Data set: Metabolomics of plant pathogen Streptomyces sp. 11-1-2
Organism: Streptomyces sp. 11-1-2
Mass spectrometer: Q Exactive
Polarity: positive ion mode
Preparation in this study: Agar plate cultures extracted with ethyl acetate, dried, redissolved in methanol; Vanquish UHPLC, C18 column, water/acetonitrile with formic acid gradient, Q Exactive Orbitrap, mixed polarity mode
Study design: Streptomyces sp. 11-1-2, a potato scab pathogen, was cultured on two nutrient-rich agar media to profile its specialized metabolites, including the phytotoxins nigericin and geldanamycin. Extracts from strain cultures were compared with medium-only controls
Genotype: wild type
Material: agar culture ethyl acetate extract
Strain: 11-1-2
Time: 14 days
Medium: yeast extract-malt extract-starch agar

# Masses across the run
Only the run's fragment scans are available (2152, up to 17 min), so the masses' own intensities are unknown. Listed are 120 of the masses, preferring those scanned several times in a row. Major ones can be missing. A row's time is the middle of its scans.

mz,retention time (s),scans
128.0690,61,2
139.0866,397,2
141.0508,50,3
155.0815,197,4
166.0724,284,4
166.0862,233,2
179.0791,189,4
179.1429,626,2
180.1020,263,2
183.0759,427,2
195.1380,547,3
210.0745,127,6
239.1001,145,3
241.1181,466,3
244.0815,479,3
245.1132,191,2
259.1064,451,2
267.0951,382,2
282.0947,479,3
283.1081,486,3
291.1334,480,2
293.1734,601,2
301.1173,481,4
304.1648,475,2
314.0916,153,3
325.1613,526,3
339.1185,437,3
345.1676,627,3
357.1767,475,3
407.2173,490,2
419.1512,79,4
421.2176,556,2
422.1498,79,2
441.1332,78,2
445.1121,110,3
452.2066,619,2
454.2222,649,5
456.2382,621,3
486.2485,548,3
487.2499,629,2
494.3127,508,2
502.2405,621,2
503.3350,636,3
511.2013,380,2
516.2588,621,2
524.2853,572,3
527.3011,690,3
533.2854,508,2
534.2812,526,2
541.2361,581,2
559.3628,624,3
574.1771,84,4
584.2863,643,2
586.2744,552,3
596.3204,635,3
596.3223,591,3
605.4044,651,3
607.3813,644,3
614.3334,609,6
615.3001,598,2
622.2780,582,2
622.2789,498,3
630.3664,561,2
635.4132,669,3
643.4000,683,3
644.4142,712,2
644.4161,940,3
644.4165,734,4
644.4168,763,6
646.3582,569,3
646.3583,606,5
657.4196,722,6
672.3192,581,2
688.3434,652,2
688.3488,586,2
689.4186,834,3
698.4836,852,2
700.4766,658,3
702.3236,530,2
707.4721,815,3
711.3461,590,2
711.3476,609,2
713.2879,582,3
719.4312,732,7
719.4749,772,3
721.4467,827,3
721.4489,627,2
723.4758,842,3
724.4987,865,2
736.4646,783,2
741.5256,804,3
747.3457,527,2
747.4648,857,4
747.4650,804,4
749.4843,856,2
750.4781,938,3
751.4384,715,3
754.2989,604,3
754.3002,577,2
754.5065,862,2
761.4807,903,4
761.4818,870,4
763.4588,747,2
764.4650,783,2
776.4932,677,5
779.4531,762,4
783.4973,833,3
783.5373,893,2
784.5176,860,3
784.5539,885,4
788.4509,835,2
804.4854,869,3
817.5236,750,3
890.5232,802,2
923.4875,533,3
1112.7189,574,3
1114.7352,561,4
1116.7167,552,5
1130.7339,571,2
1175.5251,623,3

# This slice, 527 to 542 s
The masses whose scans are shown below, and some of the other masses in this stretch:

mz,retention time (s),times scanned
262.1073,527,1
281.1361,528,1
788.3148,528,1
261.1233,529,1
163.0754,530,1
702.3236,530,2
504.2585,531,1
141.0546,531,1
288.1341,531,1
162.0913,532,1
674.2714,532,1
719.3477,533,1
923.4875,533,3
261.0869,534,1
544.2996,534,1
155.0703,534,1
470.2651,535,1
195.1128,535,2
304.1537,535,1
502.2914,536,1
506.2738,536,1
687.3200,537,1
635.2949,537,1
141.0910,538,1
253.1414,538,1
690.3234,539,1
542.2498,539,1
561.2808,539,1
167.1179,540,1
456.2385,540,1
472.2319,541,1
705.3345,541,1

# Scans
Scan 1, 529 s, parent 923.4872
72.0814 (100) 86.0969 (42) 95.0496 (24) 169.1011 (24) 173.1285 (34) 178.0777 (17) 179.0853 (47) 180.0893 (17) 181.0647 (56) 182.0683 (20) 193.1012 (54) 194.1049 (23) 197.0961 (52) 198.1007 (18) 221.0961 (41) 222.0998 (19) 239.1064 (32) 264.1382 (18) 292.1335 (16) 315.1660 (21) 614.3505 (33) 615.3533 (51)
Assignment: Low-mass fragments fit 173.1285 C8H17N2O2+, 169.1011 C13H13+, 95.0496 C6H7O+, 86.0969 C5H12N+. Possible markers: 86.0969 (leucine or isoleucine immonium).

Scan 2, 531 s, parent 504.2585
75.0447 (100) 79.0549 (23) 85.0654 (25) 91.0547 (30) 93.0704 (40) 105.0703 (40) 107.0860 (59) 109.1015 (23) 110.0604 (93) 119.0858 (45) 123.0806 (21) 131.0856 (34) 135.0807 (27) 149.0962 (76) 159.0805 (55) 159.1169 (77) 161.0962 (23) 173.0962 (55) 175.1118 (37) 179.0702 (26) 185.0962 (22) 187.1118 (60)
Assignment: Likely formula C27H37NO8 ([M+H]+, ion C27H38NO8+). A better scan would help confirm this.
Fragment ions: 187.1118 = C13H15O+ | 185.0962 = C13H13O+ | 179.0702 = C10H11O3+ | 175.1118 = C12H15O+ | 173.0962 = C12H13O+ | 161.0962 = C11H13O+ | 159.1169 = C12H15+ | 159.0805 = C11H11O+ | 149.0962 = C10H13O+ | 135.0807 = C9H11O+ | 131.0856 = C10H11+ | 123.0806 = C8H11O+ | 119.0858 = C9H11+ | 110.0604 = C6H8NO+ | 109.1015 = C8H13+ | 107.0860 = C8H11+ | 105.0703 = C8H9+ | 93.0704 = C7H9+ | 91.0547 = C7H7+ | 85.0654 = C5H9O+ | 79.0549 = C6H7+ | 75.0447 = C3H7O2+
Structure candidates for C27H37NO8 [M+H]+, most likely first: COC1CCC=C(C)C(=O)NC2=CC(=O)C(O)=C(C2=O)C2OC(C(C)C=C(C)C1O)C(OC)CC2C (0.21) | not listed (0.79)

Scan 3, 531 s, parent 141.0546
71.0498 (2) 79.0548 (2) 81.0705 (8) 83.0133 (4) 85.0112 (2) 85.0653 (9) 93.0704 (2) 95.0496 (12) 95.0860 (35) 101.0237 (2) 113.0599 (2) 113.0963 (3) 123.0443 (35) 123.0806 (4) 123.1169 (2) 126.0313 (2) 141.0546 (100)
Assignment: The ion is C7H9O3+.
Fragment ions: 141.0546 = C7H9O3+ precursor | 123.0443 = C7H7O2+ | 113.0599 = C6H9O2+ | 101.0237 = C4H5O3+ | 95.0496 = C6H7O+ | 85.0653 = C5H9O+ | 83.0133 = C4H3O2+ | 79.0548 = C6H7+ | 71.0498 = C4H7O+

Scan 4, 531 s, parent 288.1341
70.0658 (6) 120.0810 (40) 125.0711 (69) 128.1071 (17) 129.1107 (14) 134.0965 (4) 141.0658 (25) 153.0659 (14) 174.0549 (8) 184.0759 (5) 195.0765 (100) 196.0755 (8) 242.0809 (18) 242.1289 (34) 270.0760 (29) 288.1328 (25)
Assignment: The ion is best explained as C15H18N3O3+.
Fragment ions: 288.1328 = C15H18N3O3+ precursor | 242.1289 = C14H16N3O+ | 242.0809 = C14H12NO3+ | 196.0755 = C13H10NO+ | 195.0765 = C9H11N2O3+ | 184.0759 = C12H10NO+ | 174.0549 = C10H8NO2+ | 153.0659 = C7H9N2O2+ | 141.0658 = C6H9N2O2+ | 134.0965 = C9H12N+ | 128.1071 = C7H14NO+ | 125.0711 = C6H9N2O+ | 120.0810 = C8H10N+ | 70.0658 = C4H8N+

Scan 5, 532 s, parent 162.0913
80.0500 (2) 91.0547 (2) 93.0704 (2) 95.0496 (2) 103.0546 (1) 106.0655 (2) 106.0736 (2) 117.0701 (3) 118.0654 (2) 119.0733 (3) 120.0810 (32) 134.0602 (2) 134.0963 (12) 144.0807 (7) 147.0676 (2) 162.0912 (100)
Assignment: The ion is C10H12NO+.
Fragment ions: 162.0912 = C10H12NO+ precursor | 144.0807 = C10H10N+ | 134.0963 = C9H12N+ | 134.0602 = C8H8NO+ | 120.0810 = C8H10N+ | 118.0654 = C8H8N+ | 117.0701 = C9H9+ | 106.0655 = C7H8N+ | 103.0546 = C8H7+ | 95.0496 = C6H7O+ | 93.0704 = C7H9+ | 91.0547 = C7H7+ | 80.0500 = C5H6N+

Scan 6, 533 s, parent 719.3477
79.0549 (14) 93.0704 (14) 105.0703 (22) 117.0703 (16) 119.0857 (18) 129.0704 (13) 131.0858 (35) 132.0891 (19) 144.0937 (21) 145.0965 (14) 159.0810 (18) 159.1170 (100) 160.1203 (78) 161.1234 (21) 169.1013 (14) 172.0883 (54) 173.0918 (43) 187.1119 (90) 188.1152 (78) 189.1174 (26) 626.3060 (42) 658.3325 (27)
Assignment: Low-mass fragments fit 169.1013 C13H13+, 159.1170 C12H15+, 131.0858 C10H11+, 129.0704 C10H9+, 119.0857 C9H11+, 117.0703 C9H9+, 105.0703 C8H9+, 93.0704 C7H9+.

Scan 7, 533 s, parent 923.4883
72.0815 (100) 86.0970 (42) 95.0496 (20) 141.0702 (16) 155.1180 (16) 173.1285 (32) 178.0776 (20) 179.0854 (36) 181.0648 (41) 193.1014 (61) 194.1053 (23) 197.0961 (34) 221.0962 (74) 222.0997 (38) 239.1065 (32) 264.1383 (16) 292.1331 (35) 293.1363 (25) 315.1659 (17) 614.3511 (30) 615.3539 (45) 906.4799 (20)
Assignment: Low-mass fragments fit 173.1285 C8H17N2O2+, 155.1180 C8H15N2O+, 141.0702 C11H9+, 95.0496 C6H7O+, 86.0970 C5H12N+. Possible markers: 86.0970 (leucine or isoleucine immonium).

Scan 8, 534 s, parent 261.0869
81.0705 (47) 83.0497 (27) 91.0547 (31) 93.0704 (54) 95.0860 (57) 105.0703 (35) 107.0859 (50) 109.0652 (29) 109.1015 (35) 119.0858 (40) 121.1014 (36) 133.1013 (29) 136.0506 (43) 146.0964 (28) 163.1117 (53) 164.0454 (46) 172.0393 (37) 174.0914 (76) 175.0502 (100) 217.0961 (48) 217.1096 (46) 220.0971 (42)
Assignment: Best ion formula, uncertain: C13H13N2O4+. This spectrum alone may not be enough to confirm it.
Fragment ions: 175.0502 = C9H7N2O2+ | 174.0914 = C11H12NO+ | 172.0393 = C10H6NO2+ | 146.0964 = C10H12N+ | 133.1013 = C10H13+ | 119.0858 = C9H11+ | 109.0652 = C7H9O+ | 105.0703 = C8H9+ | 93.0704 = C7H9+ | 91.0547 = C7H7+ | 83.0497 = C5H7O+ | 81.0705 = C6H9+

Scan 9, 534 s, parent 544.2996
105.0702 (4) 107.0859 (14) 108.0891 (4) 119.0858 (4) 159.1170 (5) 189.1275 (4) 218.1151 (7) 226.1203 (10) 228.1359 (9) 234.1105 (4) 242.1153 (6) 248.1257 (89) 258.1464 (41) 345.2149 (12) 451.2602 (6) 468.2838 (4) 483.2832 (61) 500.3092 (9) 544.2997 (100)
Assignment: Low-mass fragments fit 159.1170 C12H15+, 107.0859 C8H11+.

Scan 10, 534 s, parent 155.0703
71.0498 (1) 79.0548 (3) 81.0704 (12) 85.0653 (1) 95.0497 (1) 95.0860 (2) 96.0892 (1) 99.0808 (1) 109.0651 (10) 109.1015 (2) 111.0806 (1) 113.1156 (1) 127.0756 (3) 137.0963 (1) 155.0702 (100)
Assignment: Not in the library, but it fragments like 4-hydroxyphenylacetic acid (O=C(O)Cc1ccc(O)cc1) offset by +2.0157 = +H2. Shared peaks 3, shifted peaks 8. That gives C8H10O3 ([M+H]+). Treat the relationship as a lead only.
Fragment ions: 155.0702 = C8H11O3+ precursor | 127.0756 = C7H11O2+ | 111.0806 = C7H11O+ | 109.0651 = C7H9O+ | 99.0808 = C6H11O+ | 95.0497 = C6H7O+ | 85.0653 = C5H9O+ | 81.0704 = C6H9+ | 79.0548 = C6H7+ | 71.0498 = C4H7O+

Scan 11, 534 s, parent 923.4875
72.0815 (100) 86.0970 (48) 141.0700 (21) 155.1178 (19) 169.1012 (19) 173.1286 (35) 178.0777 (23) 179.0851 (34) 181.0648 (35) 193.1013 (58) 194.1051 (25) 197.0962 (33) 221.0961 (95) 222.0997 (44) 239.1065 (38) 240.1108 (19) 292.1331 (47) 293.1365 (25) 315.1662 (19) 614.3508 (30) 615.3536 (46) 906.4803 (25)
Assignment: Low-mass fragments fit 173.1286 C8H17N2O2+, 169.1012 C13H13+, 155.1178 C8H15N2O+, 141.0700 C11H9+, 86.0970 C5H12N+. Possible markers: 86.0970 (leucine or isoleucine immonium).

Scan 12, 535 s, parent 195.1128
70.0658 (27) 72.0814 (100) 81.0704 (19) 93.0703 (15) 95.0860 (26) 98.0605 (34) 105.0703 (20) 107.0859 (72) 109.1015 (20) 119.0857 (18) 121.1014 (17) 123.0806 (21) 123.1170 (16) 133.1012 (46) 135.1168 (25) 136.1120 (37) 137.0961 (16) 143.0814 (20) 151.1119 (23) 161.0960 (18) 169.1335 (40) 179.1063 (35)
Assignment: Best ion formula, uncertain: C10H15N2O2+.
Fragment ions: 143.0814 = C6H11N2O2+ | 137.0961 = C9H13O+ | 136.1120 = C9H14N+ | 123.1170 = C9H15+ | 123.0806 = C8H11O+ | 121.1014 = C9H13+ | 119.0857 = C9H11+ | 109.1015 = C8H13+ | 107.0859 = C8H11+ | 105.0703 = C8H9+ | 98.0605 = C5H8NO+ | 95.0860 = C7H11+ | 93.0703 = C7H9+ | 81.0704 = C6H9+ | 72.0814 = C4H10N+ | 70.0658 = C4H8N+

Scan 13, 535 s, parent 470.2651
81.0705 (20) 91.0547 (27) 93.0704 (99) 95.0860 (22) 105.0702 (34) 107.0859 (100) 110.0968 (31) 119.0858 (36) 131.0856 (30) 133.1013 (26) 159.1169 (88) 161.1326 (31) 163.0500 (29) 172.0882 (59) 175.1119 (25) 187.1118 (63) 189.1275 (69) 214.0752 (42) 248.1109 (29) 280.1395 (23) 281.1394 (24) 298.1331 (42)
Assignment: Low-mass fragments fit 163.0500 C8H7N2O2+, 161.1326 C12H17+, 159.1169 C12H15+, 133.1013 C10H13+, 131.0856 C10H11+, 119.0858 C9H11+, 110.0968 C7H12N+, 107.0859 C8H11+, 105.0702 C8H9+, 95.0860 C7H11+, 93.0704 C7H9+, 91.0547 C7H7+, 81.0705 C6H9+. Possible markers: 91.0547 (benzyl or tropylium).

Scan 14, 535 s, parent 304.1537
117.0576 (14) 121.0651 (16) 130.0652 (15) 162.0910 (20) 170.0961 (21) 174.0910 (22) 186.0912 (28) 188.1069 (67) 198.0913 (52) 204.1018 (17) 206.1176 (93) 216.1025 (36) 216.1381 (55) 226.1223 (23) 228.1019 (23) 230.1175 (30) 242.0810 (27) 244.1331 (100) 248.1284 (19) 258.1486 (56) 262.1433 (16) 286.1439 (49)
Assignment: Formula only (level 4): C17H21NO4, [M+H]+.
Fragment ions: 286.1439 = C17H20NO3+ | 262.1433 = C15H20NO3+ | 258.1486 = C16H20NO2+ | 248.1284 = C14H18NO3+ | 244.1331 = C15H18NO2+ | 242.0810 = C14H12NO3+ | 230.1175 = C14H16NO2+ | 228.1019 = C14H14NO2+ | 226.1223 = C15H16NO+ | 216.1381 = C14H18NO+ | 216.1025 = C13H14NO2+ | 206.1176 = C12H16NO2+ | 204.1018 = C12H14NO2+ | 198.0913 = C13H12NO+ | 188.1069 = C12H14NO+ | 186.0912 = C12H12NO+ | 174.0910 = C11H12NO+ | 170.0961 = C12H12N+ | 162.0910 = C10H12NO+ | 130.0652 = C9H8N+ | 121.0651 = C8H9O+ | 117.0576 = C8H7N+•

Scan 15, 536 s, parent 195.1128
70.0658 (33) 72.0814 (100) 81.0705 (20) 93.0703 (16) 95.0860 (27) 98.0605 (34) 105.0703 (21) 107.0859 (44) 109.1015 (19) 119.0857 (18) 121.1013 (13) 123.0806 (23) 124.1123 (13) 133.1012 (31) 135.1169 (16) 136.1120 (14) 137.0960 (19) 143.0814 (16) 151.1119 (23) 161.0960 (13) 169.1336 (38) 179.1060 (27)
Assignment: Best ion formula, uncertain: C10H15N2O2+.
Fragment ions: 143.0814 = C6H11N2O2+ | 137.0960 = C9H13O+ | 136.1120 = C9H14N+ | 124.1123 = C8H14N+ | 123.0806 = C8H11O+ | 121.1013 = C9H13+ | 119.0857 = C9H11+ | 109.1015 = C8H13+ | 107.0859 = C8H11+ | 105.0703 = C8H9+ | 98.0605 = C5H8NO+ | 95.0860 = C7H11+ | 93.0703 = C7H9+ | 81.0705 = C6H9+ | 72.0814 = C4H10N+ | 70.0658 = C4H8N+

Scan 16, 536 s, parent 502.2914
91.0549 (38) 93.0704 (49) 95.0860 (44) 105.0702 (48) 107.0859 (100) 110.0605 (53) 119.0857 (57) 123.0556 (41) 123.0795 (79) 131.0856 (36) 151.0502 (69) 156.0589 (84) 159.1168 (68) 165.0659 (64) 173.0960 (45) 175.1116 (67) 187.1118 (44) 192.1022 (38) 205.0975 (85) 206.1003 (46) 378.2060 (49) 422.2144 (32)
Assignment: Low-mass fragments fit 173.0960 C12H13O+, 159.1168 C12H15+, 131.0856 C10H11+, 123.0556 C6H7N2O+, 119.0857 C9H11+, 110.0605 C6H8NO+, 107.0859 C8H11+, 105.0702 C8H9+, 95.0860 C7H11+, 93.0704 C7H9+.

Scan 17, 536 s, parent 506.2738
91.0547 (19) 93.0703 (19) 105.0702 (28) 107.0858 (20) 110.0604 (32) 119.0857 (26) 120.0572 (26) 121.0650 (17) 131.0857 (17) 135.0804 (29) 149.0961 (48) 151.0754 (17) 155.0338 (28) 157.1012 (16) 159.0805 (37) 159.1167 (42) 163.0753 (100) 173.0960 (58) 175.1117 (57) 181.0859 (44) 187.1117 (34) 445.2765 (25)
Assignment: Low-mass fragments fit 173.0960 C12H13O+, 159.1167 C12H15+, 159.0805 C11H11O+, 157.1012 C12H13+, 155.0338 C7H7O4+, 149.0961 C10H13O+, 135.0804 C9H11O+, 131.0857 C10H11+, 121.0650 C8H9O+, 119.0857 C9H11+, 110.0604 C6H8NO+, 107.0858 C8H11+, 105.0702 C8H9+, 93.0703 C7H9+, 91.0547 C7H7+. Possible markers: 91.0547 (benzyl or tropylium). Formula candidates: C27H40NO8+ 0.24.

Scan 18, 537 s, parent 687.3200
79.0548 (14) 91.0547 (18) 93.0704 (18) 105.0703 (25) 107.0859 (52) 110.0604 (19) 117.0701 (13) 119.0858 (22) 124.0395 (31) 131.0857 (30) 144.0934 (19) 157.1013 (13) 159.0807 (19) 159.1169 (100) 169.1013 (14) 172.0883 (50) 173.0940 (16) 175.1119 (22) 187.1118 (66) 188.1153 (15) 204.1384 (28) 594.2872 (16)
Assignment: Low-mass fragments fit 169.1013 C13H13+, 159.1169 C12H15+, 157.1013 C12H13+, 131.0857 C10H11+, 124.0395 C6H6NO2+, 119.0858 C9H11+, 117.0701 C9H9+, 110.0604 C6H8NO+, 107.0859 C8H11+, 105.0703 C8H9+, 93.0704 C7H9+, 91.0547 C7H7+, 79.0548 C6H7+. Possible markers: 91.0547 (benzyl or tropylium).

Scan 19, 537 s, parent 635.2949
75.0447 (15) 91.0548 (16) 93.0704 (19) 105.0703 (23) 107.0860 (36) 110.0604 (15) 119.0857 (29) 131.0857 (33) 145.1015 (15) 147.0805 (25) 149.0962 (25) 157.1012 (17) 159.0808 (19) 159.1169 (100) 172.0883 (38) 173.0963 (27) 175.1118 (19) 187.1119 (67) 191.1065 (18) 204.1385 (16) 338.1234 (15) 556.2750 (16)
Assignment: Low-mass fragments fit 159.1169 C12H15+, 157.1012 C12H13+, 149.0962 C10H13O+, 145.1015 C11H13+, 131.0857 C10H11+, 119.0857 C9H11+, 110.0604 C6H8NO+, 107.0860 C8H11+, 105.0703 C8H9+, 93.0704 C7H9+, 91.0548 C7H7+. Possible markers: 91.0548 (benzyl or tropylium).

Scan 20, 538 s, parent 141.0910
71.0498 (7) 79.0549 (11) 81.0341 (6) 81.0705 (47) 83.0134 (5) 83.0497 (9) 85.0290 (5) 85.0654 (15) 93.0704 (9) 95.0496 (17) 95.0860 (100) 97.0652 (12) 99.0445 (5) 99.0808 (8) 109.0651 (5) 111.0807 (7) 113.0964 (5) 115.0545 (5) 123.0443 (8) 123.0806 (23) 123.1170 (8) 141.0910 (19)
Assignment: The ion is C8H13O2+.
Fragment ions: 141.0910 = C8H13O2+ precursor | 123.0806 = C8H11O+ | 113.0964 = C7H13O+ | 111.0807 = C7H11O+ | 109.0651 = C7H9O+ | 99.0808 = C6H11O+ | 99.0445 = C5H7O2+ | 97.0652 = C6H9O+ | 95.0860 = C7H11+ | 95.0496 = C6H7O+ | 93.0704 = C7H9+ | 85.0654 = C5H9O+ | 85.0290 = C4H5O2+ | 83.0497 = C5H7O+ | 83.0134 = C4H3O2+ | 81.0705 = C6H9+ | 81.0341 = C5H5O+ | 79.0549 = C6H7+ | 71.0498 = C4H7O+
Structure candidates, most likely first: 3-(oxan-2-yl)propanoic acid, O=C(O)CCC1CCCCO1 as [M+H-H2O]+ (0.11) | Dimedone, CC1(C)CC(=O)CC(=O)C1 as [M+H]+ (0.10) | 5-(1-hydroxy-2-methylpropyl)oxolan-2-one, CC(C)C(O)C1CCC(=O)O1 as [M+H-H2O]+ (0.06) | not listed (0.73)

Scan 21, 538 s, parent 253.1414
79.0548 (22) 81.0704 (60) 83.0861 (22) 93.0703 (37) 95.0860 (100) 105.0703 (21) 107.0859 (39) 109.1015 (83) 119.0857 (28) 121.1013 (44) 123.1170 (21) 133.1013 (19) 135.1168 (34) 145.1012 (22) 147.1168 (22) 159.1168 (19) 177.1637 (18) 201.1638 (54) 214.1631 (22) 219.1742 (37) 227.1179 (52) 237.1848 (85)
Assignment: Best ion formula, uncertain: C12H22NaO4+. Possibly formed in the source.
Fragment ions: 159.1168 = C12H15+ | 147.1168 = C11H15+ | 145.1012 = C11H13+ | 135.1168 = C10H15+ | 133.1013 = C10H13+ | 123.1170 = C9H15+ | 121.1013 = C9H13+ | 119.0857 = C9H11+ | 109.1015 = C8H13+ | 107.0859 = C8H11+ | 105.0703 = C8H9+ | 95.0860 = C7H11+ | 93.0703 = C7H9+ | 83.0861 = C6H11+ | 81.0704 = C6H9+ | 79.0548 = C6H7+

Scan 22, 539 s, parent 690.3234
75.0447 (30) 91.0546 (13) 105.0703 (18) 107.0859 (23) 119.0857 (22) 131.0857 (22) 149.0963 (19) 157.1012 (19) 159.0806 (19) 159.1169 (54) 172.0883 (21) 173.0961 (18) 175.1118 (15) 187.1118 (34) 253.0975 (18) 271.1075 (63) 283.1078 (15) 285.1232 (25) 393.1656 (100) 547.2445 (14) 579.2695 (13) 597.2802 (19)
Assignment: Low-mass fragments fit 173.0961 C12H13O+, 159.1169 C12H15+, 157.1012 C12H13+, 149.0963 C10H13O+, 131.0857 C10H11+, 119.0857 C9H11+, 107.0859 C8H11+, 105.0703 C8H9+, 91.0546 C7H7+.

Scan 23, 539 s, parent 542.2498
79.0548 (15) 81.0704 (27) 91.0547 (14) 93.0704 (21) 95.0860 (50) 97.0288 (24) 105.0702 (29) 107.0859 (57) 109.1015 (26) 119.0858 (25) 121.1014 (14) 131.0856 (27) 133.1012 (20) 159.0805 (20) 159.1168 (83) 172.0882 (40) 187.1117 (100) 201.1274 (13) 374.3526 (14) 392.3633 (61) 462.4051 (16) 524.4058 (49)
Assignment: Low-mass fragments fit 159.1168 C12H15+, 133.1012 C10H13+, 131.0856 C10H11+, 121.1014 C9H13+, 119.0858 C9H11+, 109.1015 C8H13+, 107.0859 C8H11+, 105.0702 C8H9+, 97.0288 C5H5O2+, 95.0860 C7H11+, 93.0704 C7H9+, 91.0547 C7H7+, 81.0704 C6H9+, 79.0548 C6H7+.

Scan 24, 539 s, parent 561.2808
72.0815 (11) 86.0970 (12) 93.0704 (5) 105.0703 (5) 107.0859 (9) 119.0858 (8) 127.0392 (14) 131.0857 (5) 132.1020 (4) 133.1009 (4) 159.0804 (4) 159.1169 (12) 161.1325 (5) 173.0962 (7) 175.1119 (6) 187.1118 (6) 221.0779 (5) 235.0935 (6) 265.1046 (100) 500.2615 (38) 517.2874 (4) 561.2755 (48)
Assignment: Best ion formula, uncertain: C29H41N2O9+.

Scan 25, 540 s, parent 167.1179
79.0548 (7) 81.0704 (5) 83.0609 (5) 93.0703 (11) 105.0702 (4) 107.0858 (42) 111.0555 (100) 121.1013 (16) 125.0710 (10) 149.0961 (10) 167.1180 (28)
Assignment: The ion is C9H15N2O+.
Fragment ions: 167.1180 = C9H15N2O+ precursor | 125.0710 = C6H9N2O+ | 111.0555 = C5H7N2O+ | 107.0858 = C8H11+ | 105.0702 = C8H9+ | 93.0703 = C7H9+ | 83.0609 = C4H7N2+ | 81.0704 = C6H9+ | 79.0548 = C6H7+

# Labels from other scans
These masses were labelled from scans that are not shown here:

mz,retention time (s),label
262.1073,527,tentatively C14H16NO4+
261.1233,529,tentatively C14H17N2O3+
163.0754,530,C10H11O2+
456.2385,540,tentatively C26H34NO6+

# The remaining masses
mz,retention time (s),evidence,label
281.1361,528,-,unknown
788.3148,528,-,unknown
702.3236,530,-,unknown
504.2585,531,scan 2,probably C27H37NO8 [M+H]+
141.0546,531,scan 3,C7H9O3+
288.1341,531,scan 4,C15H18N3O3+
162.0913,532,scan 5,C10H12NO+
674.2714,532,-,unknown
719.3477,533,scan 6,unknown
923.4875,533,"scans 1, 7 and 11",unknown
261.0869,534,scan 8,tentatively C13H13N2O4+
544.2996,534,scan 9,unknown
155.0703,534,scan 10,probably C8H10O3 [M+H]+
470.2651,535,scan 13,unknown
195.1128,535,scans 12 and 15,tentatively C10H15N2O2+
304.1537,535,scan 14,probably C17H21NO4 [M+H]+
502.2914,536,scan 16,unknown
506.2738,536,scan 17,unknown
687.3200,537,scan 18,unknown
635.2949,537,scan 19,unknown
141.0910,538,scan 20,C8H13O2+
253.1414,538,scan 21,tentatively C12H22NaO4+
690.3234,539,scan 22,unknown
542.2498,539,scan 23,unknown
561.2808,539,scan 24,tentatively C29H41N2O9+
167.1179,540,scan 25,C9H15N2O+
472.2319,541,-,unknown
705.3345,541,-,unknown